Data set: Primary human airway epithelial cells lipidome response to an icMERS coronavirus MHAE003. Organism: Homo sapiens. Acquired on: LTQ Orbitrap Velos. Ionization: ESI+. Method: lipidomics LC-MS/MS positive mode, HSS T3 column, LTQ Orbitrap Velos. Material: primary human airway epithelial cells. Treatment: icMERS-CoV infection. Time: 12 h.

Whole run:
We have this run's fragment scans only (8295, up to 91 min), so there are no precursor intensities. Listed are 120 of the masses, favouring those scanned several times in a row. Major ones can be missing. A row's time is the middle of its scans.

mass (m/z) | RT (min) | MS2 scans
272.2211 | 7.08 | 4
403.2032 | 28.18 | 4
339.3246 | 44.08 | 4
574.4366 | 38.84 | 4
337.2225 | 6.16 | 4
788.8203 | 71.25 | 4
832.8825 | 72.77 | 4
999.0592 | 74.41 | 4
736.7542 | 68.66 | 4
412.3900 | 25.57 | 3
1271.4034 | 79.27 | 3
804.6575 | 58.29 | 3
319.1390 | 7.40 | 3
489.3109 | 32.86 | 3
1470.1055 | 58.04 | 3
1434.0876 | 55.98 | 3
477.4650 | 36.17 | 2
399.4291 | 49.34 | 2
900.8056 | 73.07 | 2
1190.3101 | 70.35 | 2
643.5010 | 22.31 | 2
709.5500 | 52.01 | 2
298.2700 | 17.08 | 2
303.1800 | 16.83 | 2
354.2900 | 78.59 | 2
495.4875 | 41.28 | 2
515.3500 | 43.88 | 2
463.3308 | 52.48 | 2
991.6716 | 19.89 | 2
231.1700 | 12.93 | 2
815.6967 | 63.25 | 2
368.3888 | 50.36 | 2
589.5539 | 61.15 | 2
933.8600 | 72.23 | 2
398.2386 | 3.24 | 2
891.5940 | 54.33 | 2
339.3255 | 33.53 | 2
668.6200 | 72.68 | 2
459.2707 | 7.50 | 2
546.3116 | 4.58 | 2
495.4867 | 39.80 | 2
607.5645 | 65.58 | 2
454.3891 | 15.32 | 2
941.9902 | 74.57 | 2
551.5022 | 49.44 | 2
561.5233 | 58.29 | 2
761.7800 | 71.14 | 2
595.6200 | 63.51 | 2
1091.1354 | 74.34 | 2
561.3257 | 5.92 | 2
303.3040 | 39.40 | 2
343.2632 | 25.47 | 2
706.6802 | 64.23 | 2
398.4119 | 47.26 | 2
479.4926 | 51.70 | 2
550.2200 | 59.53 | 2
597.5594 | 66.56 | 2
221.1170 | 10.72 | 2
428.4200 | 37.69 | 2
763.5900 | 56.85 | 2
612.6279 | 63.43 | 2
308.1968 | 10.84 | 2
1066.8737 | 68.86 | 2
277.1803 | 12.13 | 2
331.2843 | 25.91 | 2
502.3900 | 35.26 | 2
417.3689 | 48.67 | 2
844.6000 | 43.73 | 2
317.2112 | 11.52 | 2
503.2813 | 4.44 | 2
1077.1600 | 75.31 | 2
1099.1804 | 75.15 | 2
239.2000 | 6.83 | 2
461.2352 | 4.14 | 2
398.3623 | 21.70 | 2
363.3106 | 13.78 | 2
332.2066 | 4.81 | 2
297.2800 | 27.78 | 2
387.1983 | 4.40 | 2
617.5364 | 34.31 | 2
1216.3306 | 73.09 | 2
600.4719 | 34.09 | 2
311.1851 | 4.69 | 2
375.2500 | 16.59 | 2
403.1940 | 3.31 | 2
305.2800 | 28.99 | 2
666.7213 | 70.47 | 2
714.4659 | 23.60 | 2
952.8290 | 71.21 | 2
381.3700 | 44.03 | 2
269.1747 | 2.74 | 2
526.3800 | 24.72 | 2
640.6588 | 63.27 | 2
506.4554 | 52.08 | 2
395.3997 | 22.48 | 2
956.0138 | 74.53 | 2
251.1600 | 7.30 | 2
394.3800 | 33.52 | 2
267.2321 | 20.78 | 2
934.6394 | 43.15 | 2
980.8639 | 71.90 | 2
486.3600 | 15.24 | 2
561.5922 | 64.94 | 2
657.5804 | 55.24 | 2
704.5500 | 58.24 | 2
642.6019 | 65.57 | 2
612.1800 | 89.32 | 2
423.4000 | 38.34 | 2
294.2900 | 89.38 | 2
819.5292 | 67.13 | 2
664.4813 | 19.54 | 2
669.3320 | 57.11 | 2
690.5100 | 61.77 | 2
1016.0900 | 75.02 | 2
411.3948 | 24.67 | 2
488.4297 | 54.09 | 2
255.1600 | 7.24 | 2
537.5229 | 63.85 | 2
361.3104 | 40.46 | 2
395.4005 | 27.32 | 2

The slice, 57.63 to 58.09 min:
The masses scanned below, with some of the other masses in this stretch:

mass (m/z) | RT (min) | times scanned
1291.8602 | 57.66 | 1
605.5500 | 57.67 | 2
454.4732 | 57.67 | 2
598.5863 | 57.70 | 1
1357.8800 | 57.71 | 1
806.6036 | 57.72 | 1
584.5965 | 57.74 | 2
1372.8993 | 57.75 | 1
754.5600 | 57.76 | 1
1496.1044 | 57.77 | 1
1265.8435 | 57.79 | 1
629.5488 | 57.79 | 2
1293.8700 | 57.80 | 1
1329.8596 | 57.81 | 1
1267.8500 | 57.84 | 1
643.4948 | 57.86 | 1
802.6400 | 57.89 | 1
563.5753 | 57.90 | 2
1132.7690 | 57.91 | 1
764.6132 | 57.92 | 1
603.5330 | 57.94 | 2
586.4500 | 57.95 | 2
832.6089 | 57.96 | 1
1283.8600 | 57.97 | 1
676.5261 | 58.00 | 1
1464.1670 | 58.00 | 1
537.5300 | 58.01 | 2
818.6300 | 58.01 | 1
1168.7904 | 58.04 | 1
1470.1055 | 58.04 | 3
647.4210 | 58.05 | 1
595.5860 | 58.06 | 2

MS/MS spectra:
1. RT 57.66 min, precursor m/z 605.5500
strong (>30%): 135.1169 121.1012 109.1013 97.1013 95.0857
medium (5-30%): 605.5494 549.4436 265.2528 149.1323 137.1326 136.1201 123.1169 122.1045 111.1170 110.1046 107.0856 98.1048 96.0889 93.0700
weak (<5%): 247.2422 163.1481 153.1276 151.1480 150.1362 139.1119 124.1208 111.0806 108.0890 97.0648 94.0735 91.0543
The ion is C39H73O4+. Estimated probability 1.00. Class: Glycerolipids.
Assigned peaks:
605.5494 C39H73O4+ precursor
265.2528 C18H33O+
247.2422 C18H31+
163.1481 C12H19+
151.1480 C11H19+
149.1323 C11H17+
139.1119 C9H15O+
137.1326 C10H17+
135.1169 C10H15+
123.1169 C9H15+
121.1012 C9H13+
111.1170 C8H15+
111.0806 C7H11O+
109.1013 C8H13+
107.0856 C8H11+
97.1013 C7H13+
97.0648 C6H9O+
95.0857 C7H11+
93.0700 C7H9+

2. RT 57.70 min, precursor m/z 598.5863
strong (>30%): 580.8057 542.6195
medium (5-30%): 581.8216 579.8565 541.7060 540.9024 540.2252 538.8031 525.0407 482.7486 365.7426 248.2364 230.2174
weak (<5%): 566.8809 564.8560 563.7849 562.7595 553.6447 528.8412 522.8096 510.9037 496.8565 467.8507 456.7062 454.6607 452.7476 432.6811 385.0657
Likely inorganic or metal-containing ion. Estimated probability 0.65.

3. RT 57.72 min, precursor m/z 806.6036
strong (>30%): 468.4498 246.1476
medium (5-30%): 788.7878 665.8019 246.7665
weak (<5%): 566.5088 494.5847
Ion formula probably C47H85NO7P+.

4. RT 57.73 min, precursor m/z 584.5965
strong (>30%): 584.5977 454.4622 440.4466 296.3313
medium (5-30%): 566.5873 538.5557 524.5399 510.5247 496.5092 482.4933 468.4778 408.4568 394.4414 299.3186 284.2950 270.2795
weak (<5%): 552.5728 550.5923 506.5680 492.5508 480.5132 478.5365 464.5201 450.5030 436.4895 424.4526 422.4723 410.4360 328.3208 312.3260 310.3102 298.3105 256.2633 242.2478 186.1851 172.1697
Ion formula probably C37H78NO3+. Estimated probability 0.64.
Assigned peaks:
584.5977 C37H78NO3+ precursor
566.5873 C37H76NO2+
552.5728 C36H74NO2+
538.5557 C35H72NO2+
524.5399 C34H70NO2+
510.5247 C33H68NO2+
506.5680 C35H72N+
496.5092 C32H66NO2+
492.5508 C34H70N+
482.4933 C31H64NO2+
480.5132 C32H66NO+
478.5365 C33H68N+
468.4778 C30H62NO2+
464.5201 C32H66N+
454.4622 C29H60NO2+
450.5030 C31H64N+
440.4466 C28H58NO2+
436.4895 C30H62N+
424.4526 C28H58NO+
422.4723 C29H60N+
410.4360 C27H56NO+
408.4568 C28H58N+
394.4414 C27H56N+
328.3208 C20H42NO2+
312.3260 C20H42NO+
310.3102 C20H40NO+
298.3105 C19H40NO+
296.3313 C20H42N+
284.2950 C18H38NO+
270.2795 C17H36NO+
256.2633 C16H34NO+
242.2478 C15H32NO+
186.1851 C11H24NO+
172.1697 C10H22NO+

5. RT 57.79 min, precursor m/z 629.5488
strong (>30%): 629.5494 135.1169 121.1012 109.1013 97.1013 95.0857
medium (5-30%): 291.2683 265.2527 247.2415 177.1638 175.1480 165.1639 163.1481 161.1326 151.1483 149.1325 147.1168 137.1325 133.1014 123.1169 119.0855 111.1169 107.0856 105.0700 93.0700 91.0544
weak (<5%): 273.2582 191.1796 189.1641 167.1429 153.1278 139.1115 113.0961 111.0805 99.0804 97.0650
Ion formula probably C41H73O4+.
Assigned peaks:
629.5494 C41H73O4+ precursor
291.2683 C20H35O+
265.2527 C18H33O+
247.2415 C18H31+
191.1796 C14H23+
177.1638 C13H21+
175.1480 C13H19+
165.1639 C12H21+
163.1481 C12H19+
161.1326 C12H17+
151.1483 C11H19+
149.1325 C11H17+
147.1168 C11H15+
139.1115 C9H15O+
137.1325 C10H17+
135.1169 C10H15+
133.1014 C10H13+
123.1169 C9H15+
121.1012 C9H13+
119.0855 C9H11+
113.0961 C7H13O+
111.1169 C8H15+
111.0805 C7H11O+
109.1013 C8H13+
107.0856 C8H11+
105.0700 C8H9+
97.1013 C7H13+
95.0857 C7H11+
93.0700 C7H9+
91.0544 C7H7+

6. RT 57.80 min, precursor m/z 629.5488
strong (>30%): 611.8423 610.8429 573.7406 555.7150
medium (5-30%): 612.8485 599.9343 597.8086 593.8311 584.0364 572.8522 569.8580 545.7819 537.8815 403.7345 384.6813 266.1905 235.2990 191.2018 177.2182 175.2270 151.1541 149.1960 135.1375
The ion is C41H73O4+. This scan alone may not settle the call.

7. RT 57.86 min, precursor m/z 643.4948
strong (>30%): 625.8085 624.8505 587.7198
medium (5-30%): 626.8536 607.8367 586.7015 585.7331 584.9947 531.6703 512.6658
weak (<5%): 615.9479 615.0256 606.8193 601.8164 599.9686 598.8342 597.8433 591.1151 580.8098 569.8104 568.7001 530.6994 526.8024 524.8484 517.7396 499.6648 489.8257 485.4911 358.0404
Ion formula probably C40H67O6+. This scan alone may not settle the call.

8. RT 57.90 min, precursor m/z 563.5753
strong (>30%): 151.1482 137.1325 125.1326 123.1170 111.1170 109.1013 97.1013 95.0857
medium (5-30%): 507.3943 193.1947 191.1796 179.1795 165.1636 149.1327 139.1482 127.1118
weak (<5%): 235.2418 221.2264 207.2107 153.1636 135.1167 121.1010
Ion C38H75O2+, likely [M+H]+ of C38H74O2; structure open. Estimated probability 0.94.
Assigned peaks:
193.1947 C14H25+
191.1796 C14H23+
179.1795 C13H23+
165.1636 C12H21+
151.1482 C11H19+
149.1327 C11H17+
139.1482 C10H19+
137.1325 C10H17+
127.1118 C8H15O+
125.1326 C9H17+
123.1170 C9H15+
121.1010 C9H13+
111.1170 C8H15+
109.1013 C8H13+
97.1013 C7H13+
95.0857 C7H11+

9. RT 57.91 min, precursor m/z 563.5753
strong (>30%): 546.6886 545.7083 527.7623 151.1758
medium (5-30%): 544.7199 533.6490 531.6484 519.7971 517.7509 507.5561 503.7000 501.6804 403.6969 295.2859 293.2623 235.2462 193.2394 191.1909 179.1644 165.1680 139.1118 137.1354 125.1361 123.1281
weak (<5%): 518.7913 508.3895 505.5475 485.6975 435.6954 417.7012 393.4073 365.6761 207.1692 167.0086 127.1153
The ion is C38H75O2+. This scan alone may not settle the call.

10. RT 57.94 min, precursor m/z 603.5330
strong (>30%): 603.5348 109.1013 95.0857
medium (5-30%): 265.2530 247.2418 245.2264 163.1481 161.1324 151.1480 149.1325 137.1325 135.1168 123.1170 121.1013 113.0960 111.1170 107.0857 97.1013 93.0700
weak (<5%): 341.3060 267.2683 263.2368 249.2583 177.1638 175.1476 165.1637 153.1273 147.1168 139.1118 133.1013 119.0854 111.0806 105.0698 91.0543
Ion C39H71O4+, likely [M+H-H2O]+ of C39H72O5; structure open. Estimated probability 0.91. Class: Glycerolipids.
Assigned peaks:
603.5348 C39H71O4+ precursor
341.3060 C21H41O3+
267.2683 C18H35O+
265.2530 C18H33O+
263.2368 C18H31O+
247.2418 C18H31+
245.2264 C18H29+
165.1637 C12H21+
163.1481 C12H19+
161.1324 C12H17+
151.1480 C11H19+
149.1325 C11H17+
147.1168 C11H15+
139.1118 C9H15O+
137.1325 C10H17+
135.1168 C10H15+
133.1013 C10H13+
123.1170 C9H15+
121.1013 C9H13+
119.0854 C9H11+
113.0960 C7H13O+
111.1170 C8H15+
111.0806 C7H11O+
109.1013 C8H13+
107.0857 C8H11+
105.0698 C8H9+
97.1013 C7H13+
95.0857 C7H11+
93.0700 C7H9+
91.0543 C7H7+

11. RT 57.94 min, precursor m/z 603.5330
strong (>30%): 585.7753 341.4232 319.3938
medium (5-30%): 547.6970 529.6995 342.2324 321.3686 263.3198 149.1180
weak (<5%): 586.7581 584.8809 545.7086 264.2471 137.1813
The ion is C39H71O4+. This scan alone may not settle the call.

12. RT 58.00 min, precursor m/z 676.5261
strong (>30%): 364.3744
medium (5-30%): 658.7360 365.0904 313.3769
Ion formula probably C37H75NO7P+. This scan alone may not settle the call. Some main peaks are unassigned, so the spectrum may be mixed.

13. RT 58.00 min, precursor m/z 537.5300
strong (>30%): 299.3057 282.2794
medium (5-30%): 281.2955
[M+H]+ of C34H68N2O2; probably N-[2-(hexadecanoylamino)ethyl]hexadecanamide, CCCCCCCCCCCCCCCC(=O)NCCNC(=O)CCCCCCCCCCCCCCC or a near isomer. Estimated probability 0.73. Class: Fatty Acyls.
Assigned peaks:
299.3057 C18H39N2O+
282.2794 C18H36NO+
281.2955 C18H37N2+

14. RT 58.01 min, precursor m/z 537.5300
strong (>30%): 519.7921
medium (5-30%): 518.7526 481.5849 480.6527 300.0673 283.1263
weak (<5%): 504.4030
Likely inorganic or metal-containing ion. Estimated probability 0.65.

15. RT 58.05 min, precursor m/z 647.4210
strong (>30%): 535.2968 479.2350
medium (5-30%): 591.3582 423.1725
Ranked ion formulas (unconfirmed): C30H63O14+ 0.52. Top candidate: [M+H]+ of C30H62O14. Under C30H63O14+: assigned ions: 591.3582 C26H55O14+, 535.2968 C22H47O14+, 479.2350 C18H39O14+, 423.1725 C14H31O14+. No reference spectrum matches.

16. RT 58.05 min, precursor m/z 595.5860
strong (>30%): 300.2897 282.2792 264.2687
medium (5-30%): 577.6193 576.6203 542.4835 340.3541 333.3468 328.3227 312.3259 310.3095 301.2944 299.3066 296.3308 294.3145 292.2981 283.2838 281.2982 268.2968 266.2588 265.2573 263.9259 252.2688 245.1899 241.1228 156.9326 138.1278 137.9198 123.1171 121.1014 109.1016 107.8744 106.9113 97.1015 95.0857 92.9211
Small ions: 138.1278 C9H16N+, 123.1171 C9H15+, 121.1014 C9H13+, 109.1016 C8H13+, 97.1015 C7H13+, 95.0857 C7H11+. Formula: undetermined. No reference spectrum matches.

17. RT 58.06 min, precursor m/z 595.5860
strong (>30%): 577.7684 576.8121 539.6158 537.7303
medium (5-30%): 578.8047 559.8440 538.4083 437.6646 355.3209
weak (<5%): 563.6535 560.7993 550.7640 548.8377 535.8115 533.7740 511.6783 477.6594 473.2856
Likely inorganic or metal-containing ion. Estimated probability 0.65.

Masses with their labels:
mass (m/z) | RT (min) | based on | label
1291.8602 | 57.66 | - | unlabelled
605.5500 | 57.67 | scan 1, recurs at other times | C39H73O4+ (perhaps background, or a peak's tail)
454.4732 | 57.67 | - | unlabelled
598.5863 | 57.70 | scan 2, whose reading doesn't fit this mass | unlabelled
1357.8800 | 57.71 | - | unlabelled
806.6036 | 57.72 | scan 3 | tentatively C47H85NO7P+
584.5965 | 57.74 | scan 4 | tentatively C37H78NO3+
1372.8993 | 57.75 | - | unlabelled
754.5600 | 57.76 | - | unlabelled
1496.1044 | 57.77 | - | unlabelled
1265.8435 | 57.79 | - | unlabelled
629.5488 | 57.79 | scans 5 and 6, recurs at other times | tentatively C41H73O4+ (perhaps background, or a peak's tail)
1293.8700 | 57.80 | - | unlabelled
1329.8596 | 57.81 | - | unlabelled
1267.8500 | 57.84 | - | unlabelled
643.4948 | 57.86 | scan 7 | tentatively C40H67O6+
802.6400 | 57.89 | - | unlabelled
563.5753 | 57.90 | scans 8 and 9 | probably C38H74O2 [M+H]+
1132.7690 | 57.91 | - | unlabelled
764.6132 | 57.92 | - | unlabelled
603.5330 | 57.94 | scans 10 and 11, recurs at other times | probably C39H72O5 [M+H-H2O]+ (perhaps background, or a peak's tail)
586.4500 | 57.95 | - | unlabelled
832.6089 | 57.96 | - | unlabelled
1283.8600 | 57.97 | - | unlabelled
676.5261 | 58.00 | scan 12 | tentatively C37H75NO7P+ (the spectrum may be mixed)
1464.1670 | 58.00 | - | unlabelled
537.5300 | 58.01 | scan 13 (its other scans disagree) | likely N-[2-(hexadecanoylamino)ethyl]hexadecanamide or an isomer, C34H68N2O2 [M+H]+, usually a lab contaminant
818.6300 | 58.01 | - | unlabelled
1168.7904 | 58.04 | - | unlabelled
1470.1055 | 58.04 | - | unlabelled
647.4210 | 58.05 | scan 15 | unlabelled
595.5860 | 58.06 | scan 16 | unlabelled